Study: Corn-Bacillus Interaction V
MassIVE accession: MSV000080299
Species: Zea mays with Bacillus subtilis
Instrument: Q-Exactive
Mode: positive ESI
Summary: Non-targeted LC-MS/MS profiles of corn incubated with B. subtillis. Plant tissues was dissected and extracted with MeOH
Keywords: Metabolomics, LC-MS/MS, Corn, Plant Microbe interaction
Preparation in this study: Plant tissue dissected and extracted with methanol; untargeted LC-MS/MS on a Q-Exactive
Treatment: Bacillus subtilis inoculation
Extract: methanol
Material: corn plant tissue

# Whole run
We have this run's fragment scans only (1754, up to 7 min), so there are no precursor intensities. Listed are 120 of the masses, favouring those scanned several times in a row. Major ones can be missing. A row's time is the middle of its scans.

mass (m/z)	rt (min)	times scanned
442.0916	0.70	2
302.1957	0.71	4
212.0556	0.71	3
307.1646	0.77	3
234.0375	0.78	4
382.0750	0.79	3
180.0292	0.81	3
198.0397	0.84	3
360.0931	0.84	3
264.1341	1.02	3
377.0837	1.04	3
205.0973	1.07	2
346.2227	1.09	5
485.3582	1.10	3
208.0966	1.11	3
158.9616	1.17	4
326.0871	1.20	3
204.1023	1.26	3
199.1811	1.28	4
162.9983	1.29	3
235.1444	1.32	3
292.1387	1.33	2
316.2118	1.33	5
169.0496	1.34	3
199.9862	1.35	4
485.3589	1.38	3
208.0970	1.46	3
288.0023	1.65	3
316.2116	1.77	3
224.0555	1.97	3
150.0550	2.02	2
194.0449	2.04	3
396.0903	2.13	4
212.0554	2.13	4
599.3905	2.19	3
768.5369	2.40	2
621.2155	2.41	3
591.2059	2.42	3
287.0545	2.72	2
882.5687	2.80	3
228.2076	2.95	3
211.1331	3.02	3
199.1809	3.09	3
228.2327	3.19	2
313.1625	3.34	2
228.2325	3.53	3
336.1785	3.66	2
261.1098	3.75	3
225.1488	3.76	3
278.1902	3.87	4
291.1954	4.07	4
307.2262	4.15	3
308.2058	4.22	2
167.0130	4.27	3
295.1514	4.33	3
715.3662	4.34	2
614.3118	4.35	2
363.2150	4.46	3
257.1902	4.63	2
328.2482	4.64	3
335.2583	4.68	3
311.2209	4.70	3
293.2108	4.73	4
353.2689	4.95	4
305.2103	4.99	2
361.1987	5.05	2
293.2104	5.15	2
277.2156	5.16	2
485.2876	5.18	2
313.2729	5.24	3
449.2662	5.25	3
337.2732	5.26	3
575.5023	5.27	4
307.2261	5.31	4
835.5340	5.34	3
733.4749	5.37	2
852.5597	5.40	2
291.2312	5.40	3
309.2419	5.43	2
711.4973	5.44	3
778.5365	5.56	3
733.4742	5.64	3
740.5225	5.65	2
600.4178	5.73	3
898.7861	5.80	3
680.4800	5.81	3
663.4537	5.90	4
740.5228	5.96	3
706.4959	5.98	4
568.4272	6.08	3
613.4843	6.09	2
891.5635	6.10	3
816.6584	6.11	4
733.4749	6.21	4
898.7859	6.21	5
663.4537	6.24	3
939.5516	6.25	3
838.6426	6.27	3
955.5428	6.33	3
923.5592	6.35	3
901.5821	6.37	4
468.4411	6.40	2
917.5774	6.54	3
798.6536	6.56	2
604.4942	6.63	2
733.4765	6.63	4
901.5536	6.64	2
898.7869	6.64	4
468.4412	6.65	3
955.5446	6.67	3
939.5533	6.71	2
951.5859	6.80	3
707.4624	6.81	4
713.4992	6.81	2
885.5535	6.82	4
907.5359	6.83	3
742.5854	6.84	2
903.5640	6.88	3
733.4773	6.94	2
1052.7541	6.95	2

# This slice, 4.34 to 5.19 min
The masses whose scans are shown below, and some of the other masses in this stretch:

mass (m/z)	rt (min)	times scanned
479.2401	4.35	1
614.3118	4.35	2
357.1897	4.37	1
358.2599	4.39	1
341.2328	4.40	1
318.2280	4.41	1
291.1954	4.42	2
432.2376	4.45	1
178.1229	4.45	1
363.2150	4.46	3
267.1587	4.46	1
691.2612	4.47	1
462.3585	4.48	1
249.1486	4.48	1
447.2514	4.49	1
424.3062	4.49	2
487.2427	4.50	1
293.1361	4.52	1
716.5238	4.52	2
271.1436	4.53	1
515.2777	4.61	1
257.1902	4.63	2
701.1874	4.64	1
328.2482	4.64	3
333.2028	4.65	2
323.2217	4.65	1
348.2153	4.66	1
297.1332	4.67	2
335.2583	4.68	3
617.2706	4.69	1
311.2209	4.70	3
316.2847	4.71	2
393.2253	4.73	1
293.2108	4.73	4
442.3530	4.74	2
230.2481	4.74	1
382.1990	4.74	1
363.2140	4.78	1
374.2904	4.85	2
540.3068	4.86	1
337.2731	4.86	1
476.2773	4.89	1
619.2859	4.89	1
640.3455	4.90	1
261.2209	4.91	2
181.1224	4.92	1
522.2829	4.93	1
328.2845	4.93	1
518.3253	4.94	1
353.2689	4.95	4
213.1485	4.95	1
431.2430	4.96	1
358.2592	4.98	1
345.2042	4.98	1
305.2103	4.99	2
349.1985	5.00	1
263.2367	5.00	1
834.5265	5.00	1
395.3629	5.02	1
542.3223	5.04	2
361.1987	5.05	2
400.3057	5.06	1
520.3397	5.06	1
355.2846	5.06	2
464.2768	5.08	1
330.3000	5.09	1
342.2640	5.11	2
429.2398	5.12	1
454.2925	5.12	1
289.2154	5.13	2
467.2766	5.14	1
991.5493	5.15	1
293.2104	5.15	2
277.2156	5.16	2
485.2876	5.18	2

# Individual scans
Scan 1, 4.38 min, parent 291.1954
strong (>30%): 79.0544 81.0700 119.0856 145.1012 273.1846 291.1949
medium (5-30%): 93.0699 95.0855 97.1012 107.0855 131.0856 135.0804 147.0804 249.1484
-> Ion formula C18H27O3+; adduct and structure open.
Annotated peaks:
m/z 291.1949 C18H27O3+ precursor
m/z 273.1846 C18H25O2+
m/z 249.1484 C15H21O3+
m/z 147.0804 C10H11O+
m/z 145.1012 C11H13+
m/z 135.0804 C9H11O+
m/z 131.0856 C10H11+
m/z 119.0856 C9H11+
m/z 107.0855 C8H11+
m/z 97.1012 C7H13+
m/z 95.0855 C7H11+
m/z 93.0699 C7H9+
m/z 81.0700 C6H9+
m/z 79.0544 C6H7+

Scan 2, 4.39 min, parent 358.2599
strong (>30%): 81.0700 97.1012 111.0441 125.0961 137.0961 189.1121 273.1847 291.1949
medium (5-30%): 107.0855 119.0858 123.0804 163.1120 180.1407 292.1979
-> Ion C19H36NO5+, likely [M+NH4]+ of C19H32O5; structure open.
Annotated peaks:
m/z 291.1949 C18H27O3+
m/z 273.1847 C18H25O2+
m/z 189.1121 C9H17O4+
m/z 163.1120 C11H15O+
m/z 137.0961 C9H13O+
m/z 125.0961 C8H13O+
m/z 123.0804 C8H11O+
m/z 119.0858 C9H11+
m/z 111.0441 C6H7O2+
m/z 107.0855 C8H11+
m/z 97.1012 C7H13+
m/z 81.0700 C6H9+

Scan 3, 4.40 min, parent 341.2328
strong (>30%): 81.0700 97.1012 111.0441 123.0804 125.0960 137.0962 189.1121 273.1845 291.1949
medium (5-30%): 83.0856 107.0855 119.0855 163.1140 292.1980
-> Appears at about the same time as scan 2, and together they fit one molecule, C19H32O5, as [M+NH4]+ there and [M+H]+ here. The ion is then C19H33O5+.
Annotated peaks:
m/z 291.1949 C18H27O3+
m/z 273.1845 C18H25O2+
m/z 189.1121 C9H17O4+
m/z 137.0962 C9H13O+
m/z 125.0960 C8H13O+
m/z 123.0804 C8H11O+
m/z 119.0855 C9H11+
m/z 111.0441 C6H7O2+
m/z 107.0855 C8H11+
m/z 97.1012 C7H13+
m/z 83.0856 C6H11+
m/z 81.0700 C6H9+

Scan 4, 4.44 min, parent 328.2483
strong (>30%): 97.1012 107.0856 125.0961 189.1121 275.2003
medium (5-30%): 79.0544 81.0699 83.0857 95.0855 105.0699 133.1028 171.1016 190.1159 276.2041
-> Ion C18H34NO4+, likely [M+NH4]+ of C18H30O4; structure open.
Annotated peaks:
m/z 275.2003 C18H27O2+
m/z 189.1121 C9H17O4+
m/z 171.1016 C9H15O3+
m/z 125.0961 C8H13O+
m/z 107.0856 C8H11+
m/z 105.0699 C8H9+
m/z 97.1012 C7H13+
m/z 95.0855 C7H11+
m/z 83.0857 C6H11+
m/z 81.0699 C6H9+
m/z 79.0544 C6H7+

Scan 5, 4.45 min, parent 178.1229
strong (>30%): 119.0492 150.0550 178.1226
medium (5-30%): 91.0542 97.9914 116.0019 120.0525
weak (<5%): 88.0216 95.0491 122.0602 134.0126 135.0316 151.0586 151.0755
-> Ion formula C11H16NO+; adduct and structure open.
Annotated peaks:
m/z 178.1226 C11H16NO+ precursor
m/z 122.0602 C7H8NO+
m/z 119.0492 C8H7O+
m/z 95.0491 C6H7O+
m/z 91.0542 C7H7+

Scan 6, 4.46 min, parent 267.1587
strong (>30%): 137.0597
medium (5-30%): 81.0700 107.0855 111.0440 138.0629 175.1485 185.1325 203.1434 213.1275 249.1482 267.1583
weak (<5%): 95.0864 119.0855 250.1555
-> Ion formula C15H23O4+; adduct and structure open.
Annotated peaks:
m/z 267.1583 C15H23O4+ precursor
m/z 249.1482 C15H21O3+
m/z 213.1275 C15H17O+
m/z 203.1434 C14H19O+
m/z 185.1325 C14H17+
m/z 175.1485 C13H19+
m/z 137.0597 C8H9O2+
m/z 119.0855 C9H11+
m/z 111.0440 C6H7O2+
m/z 107.0855 C8H11+
m/z 95.0864 C7H11+
m/z 81.0700 C6H9+

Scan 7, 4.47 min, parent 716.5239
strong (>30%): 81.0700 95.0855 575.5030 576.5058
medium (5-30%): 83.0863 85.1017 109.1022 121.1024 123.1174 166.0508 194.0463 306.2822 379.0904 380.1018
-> Level 3: PE 34:2 | C39H74NO8P | [M+H]+. Sum composition; the individual chains are not resolved.
Annotated peaks:
m/z 575.5030 C37H67O4+
m/z 166.0508 C8H8NO3+
m/z 123.1174 C9H15+
m/z 109.1022 C8H13+
m/z 95.0855 C7H11+
m/z 85.1017 C6H13+
m/z 83.0863 C6H11+
m/z 81.0700 C6H9+

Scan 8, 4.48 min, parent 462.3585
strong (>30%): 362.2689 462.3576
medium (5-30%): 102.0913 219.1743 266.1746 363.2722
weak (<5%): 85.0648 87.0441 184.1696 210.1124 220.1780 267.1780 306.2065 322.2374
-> Ion C28H48NO4+, likely [M+H]+ of C28H47NO4; structure open.
Annotated peaks:
m/z 462.3576 C28H48NO4+ precursor
m/z 362.2689 C22H36NO3+
m/z 322.2374 C19H32NO3+
m/z 306.2065 C18H28NO3+
m/z 266.1746 C15H24NO3+
m/z 219.1743 C15H23O+
m/z 210.1124 C11H16NO3+
m/z 184.1696 C11H22NO+
m/z 102.0913 C5H12NO+
m/z 87.0441 C4H7O2+
m/z 85.0648 C5H9O+
Ranked candidates for C28H47NO4 [M+H]+:
CC(C)(C)c1cc(CCC(=O)OCCN2C(C)(C)CC(O)CC2(C)C)cc(C(C)(C)C)c1O (in silico) 21%
CC(C)(C)c1cc(CCC(=O)OC2CC(C)(C)N(CCO)C(C)(C)C2)cc(C(C)(C)C)c1O 4%
CCCCc1cc(CCC(=O)OCCN2C(C)(C)CC(O)CC2(C)C)cc(CCCC)c1O 4%
something else 71%

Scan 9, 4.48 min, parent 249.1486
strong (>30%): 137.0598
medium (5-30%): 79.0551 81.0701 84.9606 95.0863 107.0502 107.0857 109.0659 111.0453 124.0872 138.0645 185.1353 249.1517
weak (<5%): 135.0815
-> Ion formula C15H21O3+; adduct and structure open. Possibly formed in the source.
Annotated peaks:
m/z 137.0598 C8H9O2+
m/z 107.0857 C8H11+
m/z 95.0863 C7H11+
m/z 81.0701 C6H9+
m/z 79.0551 C6H7+

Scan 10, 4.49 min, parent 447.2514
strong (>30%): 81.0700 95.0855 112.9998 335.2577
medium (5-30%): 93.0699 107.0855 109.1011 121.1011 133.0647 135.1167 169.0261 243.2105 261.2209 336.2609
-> Ion C22H40O7P+, likely [M+H]+ of C22H39O7P; structure open.
Annotated peaks:
m/z 335.2577 C21H35O3+
m/z 261.2209 C18H29O+
m/z 243.2105 C18H27+
m/z 169.0261 C4H10O5P+
m/z 135.1167 C10H15+
m/z 133.0647 C9H9O+
m/z 121.1011 C9H13+
m/z 112.9998 CH6O4P+
m/z 109.1011 C8H13+
m/z 107.0855 C8H11+
m/z 95.0855 C7H11+
m/z 93.0699 C7H9+
m/z 81.0700 C6H9+
Ranked candidates for C22H39O7P [M+H]+:
CCC=CCC=CCC=CCCCCCCCC(=O)OCC(O)COP(=O)(O)OC (in silico) 11%
CCC=CCC=CCC=CCCCCCCCC(=O)OC(CO)COP(=O)(O)OC (in silico) 4%
something else 85%

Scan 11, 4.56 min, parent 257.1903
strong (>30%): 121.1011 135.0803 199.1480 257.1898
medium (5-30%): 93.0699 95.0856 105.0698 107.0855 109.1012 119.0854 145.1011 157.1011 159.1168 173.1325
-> Ion formula C18H25O+; adduct and structure open.
Annotated peaks:
m/z 257.1898 C18H25O+ precursor
m/z 199.1480 C15H19+
m/z 173.1325 C13H17+
m/z 159.1168 C12H15+
m/z 157.1011 C12H13+
m/z 145.1011 C11H13+
m/z 135.0803 C9H11O+
m/z 121.1011 C9H13+
m/z 119.0854 C9H11+
m/z 109.1012 C8H13+
m/z 107.0855 C8H11+
m/z 105.0698 C8H9+
m/z 95.0856 C7H11+
m/z 93.0699 C7H9+

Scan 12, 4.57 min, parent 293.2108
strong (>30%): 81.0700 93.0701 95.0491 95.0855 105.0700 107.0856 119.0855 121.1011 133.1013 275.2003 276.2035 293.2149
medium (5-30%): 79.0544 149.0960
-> Ion formula C18H29O3+; adduct and structure open.
Annotated peaks:
m/z 275.2003 C18H27O2+
m/z 149.0960 C10H13O+
m/z 133.1013 C10H13+
m/z 121.1011 C9H13+
m/z 119.0855 C9H11+
m/z 107.0856 C8H11+
m/z 105.0700 C8H9+
m/z 95.0855 C7H11+
m/z 95.0491 C6H7O+
m/z 93.0701 C7H9+
m/z 81.0700 C6H9+
m/z 79.0544 C6H7+

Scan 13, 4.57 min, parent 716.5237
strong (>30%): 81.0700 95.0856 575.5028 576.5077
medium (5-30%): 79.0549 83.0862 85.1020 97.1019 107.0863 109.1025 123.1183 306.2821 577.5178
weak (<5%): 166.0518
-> phosphatidylethanolamine; PE 34:2; C39H74NO8P; [M+H]+.
Annotated peaks:
m/z 577.5178 C37H69O4+
m/z 575.5028 C37H67O4+
m/z 107.0863 C8H11+
m/z 97.1019 C7H13+
m/z 95.0856 C7H11+
m/z 85.1020 C6H13+
m/z 83.0862 C6H11+
m/z 81.0700 C6H9+
m/z 79.0549 C6H7+

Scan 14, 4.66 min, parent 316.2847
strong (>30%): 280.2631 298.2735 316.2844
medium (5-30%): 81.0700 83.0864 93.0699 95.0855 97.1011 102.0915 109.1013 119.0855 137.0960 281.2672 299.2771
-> Ion C18H38NO3+, likely [M+H]+ of C18H37NO3; structure open.
Annotated peaks:
m/z 316.2844 C18H38NO3+ precursor
m/z 298.2735 C18H36NO2+
m/z 280.2631 C18H34NO+
m/z 137.0960 C9H13O+
m/z 119.0855 C9H11+
m/z 109.1013 C8H13+
m/z 102.0915 C5H12NO+
m/z 97.1011 C7H13+
m/z 95.0855 C7H11+
m/z 93.0699 C7H9+
m/z 83.0864 C6H11+
m/z 81.0700 C6H9+

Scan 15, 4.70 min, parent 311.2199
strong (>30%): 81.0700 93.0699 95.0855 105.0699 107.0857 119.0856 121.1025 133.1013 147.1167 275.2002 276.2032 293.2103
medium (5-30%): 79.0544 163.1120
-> This mass peaks at the same time as that of scan 4, and together they fit one molecule, C18H30O4, as [M+NH4]+ there and [M+H]+ here. That would make the ion C18H31O4+.
Annotated peaks:
m/z 293.2103 C18H29O3+
m/z 275.2002 C18H27O2+
m/z 163.1120 C11H15O+
m/z 147.1167 C11H15+
m/z 133.1013 C10H13+
m/z 119.0856 C9H11+
m/z 107.0857 C8H11+
m/z 105.0699 C8H9+
m/z 95.0855 C7H11+
m/z 93.0699 C7H9+
m/z 81.0700 C6H9+
m/z 79.0544 C6H7+

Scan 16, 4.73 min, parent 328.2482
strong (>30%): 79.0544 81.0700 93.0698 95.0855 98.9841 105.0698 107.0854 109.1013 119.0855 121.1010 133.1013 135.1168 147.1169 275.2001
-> Ion formula C18H34NO4+; adduct and structure open.
Annotated peaks:
m/z 275.2001 C18H27O2+
m/z 147.1169 C11H15+
m/z 135.1168 C10H15+
m/z 133.1013 C10H13+
m/z 121.1010 C9H13+
m/z 119.0855 C9H11+
m/z 109.1013 C8H13+
m/z 107.0854 C8H11+
m/z 105.0698 C8H9+
m/z 95.0855 C7H11+
m/z 93.0698 C7H9+
m/z 81.0700 C6H9+
m/z 79.0544 C6H7+

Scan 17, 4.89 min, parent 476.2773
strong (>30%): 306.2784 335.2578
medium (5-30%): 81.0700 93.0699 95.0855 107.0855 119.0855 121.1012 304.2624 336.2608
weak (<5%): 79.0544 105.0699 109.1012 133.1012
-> LPE 18:3, C23H42NO7P, [M+H]+; lysophosphatidylethanolamine by its class-specific fragments.
Annotated peaks:
m/z 335.2578 C21H35O3+
m/z 306.2784 C20H36NO+
m/z 304.2624 C20H34NO+
m/z 133.1012 C10H13+
m/z 121.1012 C9H13+
m/z 119.0855 C9H11+
m/z 107.0855 C8H11+
m/z 105.0699 C8H9+
m/z 95.0855 C7H11+
m/z 93.0699 C7H9+
m/z 81.0700 C6H9+
m/z 79.0544 C6H7+

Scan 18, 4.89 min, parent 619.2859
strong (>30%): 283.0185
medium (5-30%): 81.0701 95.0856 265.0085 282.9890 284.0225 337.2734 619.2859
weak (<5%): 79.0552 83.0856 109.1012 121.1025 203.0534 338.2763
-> Lipid LPI 18:2 (C27H49O12P, [M+Na]+); chains and positions are not fixed.
Annotated peaks:
m/z 619.2859 C27H49NaO12P+ precursor
m/z 337.2734 C21H37O3+
m/z 283.0185 C6H13NaO9P+
m/z 265.0085 C6H11NaO8P+
m/z 203.0534 C6H12NaO6+
m/z 109.1012 C8H13+
m/z 95.0856 C7H11+
m/z 81.0701 C6H9+

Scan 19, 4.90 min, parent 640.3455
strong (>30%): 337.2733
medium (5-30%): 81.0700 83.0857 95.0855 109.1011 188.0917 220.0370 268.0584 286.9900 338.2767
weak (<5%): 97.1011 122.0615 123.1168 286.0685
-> Ion formula C29H55NO12P+; adduct and structure open. Class: Glycerophospholipids.
Annotated peaks:
m/z 337.2733 C21H37O3+
m/z 286.0685 C8H17NO8P+
m/z 268.0584 C8H15NO7P+
m/z 220.0370 C7H11NO5P+
m/z 188.0917 C8H14NO4+
m/z 123.1168 C9H15+
m/z 109.1011 C8H13+
m/z 97.1011 C7H13+
m/z 95.0855 C7H11+
m/z 83.0857 C6H11+
m/z 81.0700 C6H9+

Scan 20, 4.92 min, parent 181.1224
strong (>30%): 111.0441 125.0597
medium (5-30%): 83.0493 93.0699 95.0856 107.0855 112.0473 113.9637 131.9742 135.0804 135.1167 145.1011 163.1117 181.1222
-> Ion formula C11H17O2+; adduct and structure open.
Annotated peaks:
m/z 181.1222 C11H17O2+ precursor
m/z 163.1117 C11H15O+
m/z 145.1011 C11H13+
m/z 135.1167 C10H15+
m/z 135.0804 C9H11O+
m/z 125.0597 C7H9O2+
m/z 111.0441 C6H7O2+
m/z 107.0855 C8H11+
m/z 95.0856 C7H11+
m/z 93.0699 C7H9+
m/z 83.0493 C5H7O+

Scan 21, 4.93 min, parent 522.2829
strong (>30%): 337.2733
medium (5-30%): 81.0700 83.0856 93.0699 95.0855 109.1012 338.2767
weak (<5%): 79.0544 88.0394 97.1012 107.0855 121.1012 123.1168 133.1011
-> Ion formula C24H45NO9P+; adduct and structure open. Class: Glycerophospholipids.
Annotated peaks:
m/z 337.2733 C21H37O3+
m/z 123.1168 C9H15+
m/z 109.1012 C8H13+
m/z 97.1012 C7H13+
m/z 95.0855 C7H11+
m/z 93.0699 C7H9+
m/z 88.0394 C3H6NO2+
m/z 83.0856 C6H11+
m/z 81.0700 C6H9+

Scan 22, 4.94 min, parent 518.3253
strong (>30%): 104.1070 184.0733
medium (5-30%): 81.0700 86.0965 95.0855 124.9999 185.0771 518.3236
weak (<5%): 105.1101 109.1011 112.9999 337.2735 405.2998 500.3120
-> [M+H]+ of LPC 18:3, C26H48NO7P (rule-based lipid annotation).
Annotated peaks:
m/z 518.3236 C26H49NO7P+ precursor
m/z 184.0733 C5H15NO4P+
m/z 124.9999 C2H6O4P+
m/z 112.9999 CH6O4P+
m/z 104.1070 C5H14NO+
m/z 95.0855 C7H11+
m/z 86.0965 C5H12N+
m/z 81.0700 C6H9+

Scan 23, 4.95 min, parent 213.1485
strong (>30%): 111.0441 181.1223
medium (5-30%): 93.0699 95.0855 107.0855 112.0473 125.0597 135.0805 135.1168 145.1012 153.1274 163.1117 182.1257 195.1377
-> Ion formula C12H21O3+; adduct and structure open.
Annotated peaks:
m/z 195.1377 C12H19O2+
m/z 181.1223 C11H17O2+
m/z 163.1117 C11H15O+
m/z 153.1274 C10H17O+
m/z 145.1012 C11H13+
m/z 135.1168 C10H15+
m/z 135.0805 C9H11O+
m/z 125.0597 C7H9O2+
m/z 111.0441 C6H7O2+
m/z 107.0855 C8H11+
m/z 95.0855 C7H11+
m/z 93.0699 C7H9+

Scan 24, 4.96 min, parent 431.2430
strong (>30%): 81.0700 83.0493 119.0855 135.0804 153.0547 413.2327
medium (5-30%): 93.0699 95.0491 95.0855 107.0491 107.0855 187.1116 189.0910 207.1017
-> Ion formula C25H35O6+; adduct and structure open.
Annotated peaks:
m/z 413.2327 C25H33O5+
m/z 207.1017 C12H15O3+
m/z 189.0910 C12H13O2+
m/z 187.1116 C13H15O+
m/z 153.0547 C8H9O3+
m/z 135.0804 C9H11O+
m/z 119.0855 C9H11+
m/z 107.0855 C8H11+
m/z 107.0491 C7H7O+
m/z 95.0855 C7H11+
m/z 95.0491 C6H7O+
m/z 93.0699 C7H9+
m/z 83.0493 C5H7O+
m/z 81.0700 C6H9+

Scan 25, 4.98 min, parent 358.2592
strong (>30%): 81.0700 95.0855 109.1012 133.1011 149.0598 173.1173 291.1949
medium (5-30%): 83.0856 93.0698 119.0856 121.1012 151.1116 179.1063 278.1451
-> Ion C19H36NO5+, likely [M+NH4]+ of C19H32O5; structure open.
Annotated peaks:
m/z 291.1949 C18H27O3+
m/z 179.1063 C11H15O2+
m/z 173.1173 C9H17O3+
m/z 151.1116 C10H15O+
m/z 149.0598 C9H9O2+
m/z 133.1011 C10H13+
m/z 121.1012 C9H13+
m/z 119.0856 C9H11+
m/z 109.1012 C8H13+
m/z 95.0855 C7H11+
m/z 93.0698 C7H9+
m/z 83.0856 C6H11+
m/z 81.0700 C6H9+

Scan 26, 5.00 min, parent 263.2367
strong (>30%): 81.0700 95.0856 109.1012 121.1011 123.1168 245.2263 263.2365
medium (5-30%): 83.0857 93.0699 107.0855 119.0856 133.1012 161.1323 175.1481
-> Ion formula C18H31O+; adduct and structure open.
Annotated peaks:
m/z 263.2365 C18H31O+ precursor
m/z 245.2263 C18H29+
m/z 175.1481 C13H19+
m/z 161.1323 C12H17+
m/z 133.1012 C10H13+
m/z 123.1168 C9H15+
m/z 121.1011 C9H13+
m/z 119.0856 C9H11+
m/z 109.1012 C8H13+
m/z 107.0855 C8H11+
m/z 95.0856 C7H11+
m/z 93.0699 C7H9+
m/z 83.0857 C6H11+
m/z 81.0700 C6H9+

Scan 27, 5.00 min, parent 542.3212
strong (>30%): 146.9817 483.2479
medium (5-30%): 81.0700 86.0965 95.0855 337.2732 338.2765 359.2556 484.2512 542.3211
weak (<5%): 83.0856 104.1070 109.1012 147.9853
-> Ion C26H50NNaO7P+, likely [M+Na]+ of C26H50NO7P; structure open. Class: Glycerophospholipids.
Annotated peaks:
m/z 542.3211 C26H50NNaO7P+ precursor
m/z 483.2479 C23H41NaO7P+
m/z 359.2556 C21H36NaO3+
m/z 337.2732 C21H37O3+
m/z 146.9817 C2H5NaO4P+
m/z 95.0855 C7H11+
m/z 86.0965 C5H12N+
m/z 83.0856 C6H11+
m/z 81.0700 C6H9+

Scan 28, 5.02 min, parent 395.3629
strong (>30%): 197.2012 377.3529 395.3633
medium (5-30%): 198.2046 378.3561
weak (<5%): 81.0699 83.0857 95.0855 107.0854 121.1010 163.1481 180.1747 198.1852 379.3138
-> Ion formula probably C24H47N2O2+.
Annotated peaks:
m/z 395.3633 C24H47N2O2+ precursor
m/z 377.3529 C24H45N2O+
m/z 198.1852 C12H24NO+
m/z 197.2012 C12H25N2+
m/z 180.1747 C12H22N+

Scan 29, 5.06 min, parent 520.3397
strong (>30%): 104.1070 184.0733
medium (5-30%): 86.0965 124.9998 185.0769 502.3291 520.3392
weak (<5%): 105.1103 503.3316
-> Elutes with scan 27, and together they fit one molecule, C26H50NO7P, as [M+Na]+ there and [M+H]+ here. Fragments are those of a lysophosphatidylcholine. Mass fits LPC 18:2, C26H50NO7P, as [M+H]+. Double-bond position and branching are not determined.
Annotated peaks:
m/z 520.3392 C26H51NO7P+ precursor
m/z 502.3291 C26H49NO6P+
m/z 184.0733 C5H15NO4P+
m/z 124.9998 C2H6O4P+
m/z 104.1070 C5H14NO+
m/z 86.0965 C5H12N+

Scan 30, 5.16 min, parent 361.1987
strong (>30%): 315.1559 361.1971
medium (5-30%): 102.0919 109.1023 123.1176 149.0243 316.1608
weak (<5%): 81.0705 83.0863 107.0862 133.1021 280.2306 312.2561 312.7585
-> Ion formula probably C19H30NaO5+. Another ion of the same compound would help confirm this.
Annotated peaks:
m/z 361.1971 C19H30NaO5+ precursor
m/z 315.1559 C17H24NaO4+
m/z 149.0243 C8H5O3+
m/z 123.1176 C9H15+

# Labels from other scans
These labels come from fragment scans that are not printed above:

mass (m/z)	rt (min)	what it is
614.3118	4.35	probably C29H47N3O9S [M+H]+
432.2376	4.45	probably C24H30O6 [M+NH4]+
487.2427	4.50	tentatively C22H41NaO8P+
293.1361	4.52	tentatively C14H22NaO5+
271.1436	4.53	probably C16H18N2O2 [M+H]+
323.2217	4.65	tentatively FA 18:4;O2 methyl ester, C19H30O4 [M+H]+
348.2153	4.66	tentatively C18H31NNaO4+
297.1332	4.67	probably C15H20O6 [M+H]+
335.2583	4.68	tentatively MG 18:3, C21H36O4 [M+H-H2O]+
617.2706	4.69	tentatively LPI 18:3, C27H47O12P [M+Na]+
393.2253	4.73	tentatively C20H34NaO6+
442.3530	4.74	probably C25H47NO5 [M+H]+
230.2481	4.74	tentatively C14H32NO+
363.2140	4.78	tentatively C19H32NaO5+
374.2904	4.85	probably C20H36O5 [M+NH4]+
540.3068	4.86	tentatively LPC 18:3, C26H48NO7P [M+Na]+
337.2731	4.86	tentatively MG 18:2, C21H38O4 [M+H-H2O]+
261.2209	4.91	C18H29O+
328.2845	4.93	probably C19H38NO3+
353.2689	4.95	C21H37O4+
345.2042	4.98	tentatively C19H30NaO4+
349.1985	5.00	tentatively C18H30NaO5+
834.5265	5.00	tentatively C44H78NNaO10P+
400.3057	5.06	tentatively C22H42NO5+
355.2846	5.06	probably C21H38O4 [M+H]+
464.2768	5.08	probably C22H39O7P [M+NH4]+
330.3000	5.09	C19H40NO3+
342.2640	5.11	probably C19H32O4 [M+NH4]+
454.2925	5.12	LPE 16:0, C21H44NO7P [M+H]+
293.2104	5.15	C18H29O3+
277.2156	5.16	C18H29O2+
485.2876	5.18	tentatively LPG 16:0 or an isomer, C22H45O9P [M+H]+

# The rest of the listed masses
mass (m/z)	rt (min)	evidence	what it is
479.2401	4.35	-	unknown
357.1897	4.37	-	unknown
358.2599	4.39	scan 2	probably C19H32O5 [M+NH4]+
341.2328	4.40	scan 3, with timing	probably [M+H]+ of the molecule that gives 358.2599 (C19H32O5)
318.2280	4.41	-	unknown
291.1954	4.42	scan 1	C18H27O3+
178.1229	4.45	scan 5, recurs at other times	C11H16NO+ (perhaps background, or a peak's tail)
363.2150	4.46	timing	probably [M+Na]+ of the molecule that gives 358.2599 (C19H32O5)
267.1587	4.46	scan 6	C15H23O4+
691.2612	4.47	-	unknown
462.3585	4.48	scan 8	probably C28H47NO4 [M+H]+
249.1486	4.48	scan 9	probably C15H21O3+
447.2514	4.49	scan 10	probably C22H39O7P [M+H]+
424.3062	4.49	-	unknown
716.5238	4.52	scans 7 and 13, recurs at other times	PE 34:2, C39H74NO8P [M+H]+ (perhaps background, or a peak's tail)
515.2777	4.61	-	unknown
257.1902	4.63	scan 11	C18H25O+
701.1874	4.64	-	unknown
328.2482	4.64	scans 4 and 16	probably C18H30O4 [M+NH4]+
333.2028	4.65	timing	probably [M+Na]+ of the molecule that gives 328.2482 (C18H30O4)
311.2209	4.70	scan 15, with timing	probably [M+H]+ of the molecule that gives 328.2482 (C18H30O4)
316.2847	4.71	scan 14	probably C18H37NO3 [M+H]+
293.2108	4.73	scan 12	C18H29O3+
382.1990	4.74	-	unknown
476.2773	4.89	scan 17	LPE 18:3, C23H42NO7P [M+H]+
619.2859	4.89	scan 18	LPI 18:2, C27H49O12P [M+Na]+
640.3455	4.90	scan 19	C29H55NO12P+
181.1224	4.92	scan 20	C11H17O2+
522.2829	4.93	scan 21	C24H45NO9P+
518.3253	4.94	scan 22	LPC 18:3, C26H48NO7P [M+H]+
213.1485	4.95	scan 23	C12H21O3+
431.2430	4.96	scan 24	C25H35O6+
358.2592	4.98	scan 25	probably C19H32O5 [M+NH4]+
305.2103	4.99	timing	probably [M+H-2H2O]+ of the molecule that gives 358.2592 (C19H32O5)
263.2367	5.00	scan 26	C18H31O+
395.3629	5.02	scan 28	tentatively C24H47N2O2+
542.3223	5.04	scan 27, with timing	probably [M+Na]+ of the molecule that gives 520.3397 (LPC 18:2)
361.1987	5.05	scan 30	tentatively C19H30NaO5+
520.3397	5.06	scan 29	LPC 18:2, C26H50NO7P [M+H]+
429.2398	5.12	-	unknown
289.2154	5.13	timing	probably [M+H-2H2O]+ of the molecule that gives 342.2640 (C19H32O4)
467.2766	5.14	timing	probably [M+H-H2O]+ of the molecule that gives 485.2876 (tentatively LPG 16:0 or an isomer)
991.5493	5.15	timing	probably [2M+Na]+ of the molecule that gives 485.2876 (tentatively LPG 16:0 or an isomer)

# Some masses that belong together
- At 4.39 min, 3 masses probably come from one molecule, C19H32O5: 358.2599 [M+NH4]+, 341.2328 [M+H]+ and 363.2150 [M+Na]+.
- At 4.64 min, 3 masses probably come from one molecule, C18H30O4: 328.2482 [M+NH4]+, 311.2209 [M+H]+ and 333.2028 [M+Na]+.
- At 4.98 min, 2 masses probably come from one molecule, C19H32O5: 358.2592 [M+NH4]+ and 305.2103 [M+H-2H2O]+.
- At 5.06 min, 2 masses probably come from one molecule, LPC 18:2 (C26H50NO7P): 520.3397 [M+H]+ and 542.3223 [M+Na]+.
- At 5.11 min, 2 masses probably come from one molecule, C19H32O4: 342.2640 [M+NH4]+ and 289.2154 [M+H-2H2O]+.
- At 5.18 min, 3 masses probably come from one molecule, tentatively LPG 16:0 or an isomer (C22H45O9P): 485.2876 [M+H]+, 467.2766 [M+H-H2O]+ and 991.5493 [2M+Na]+.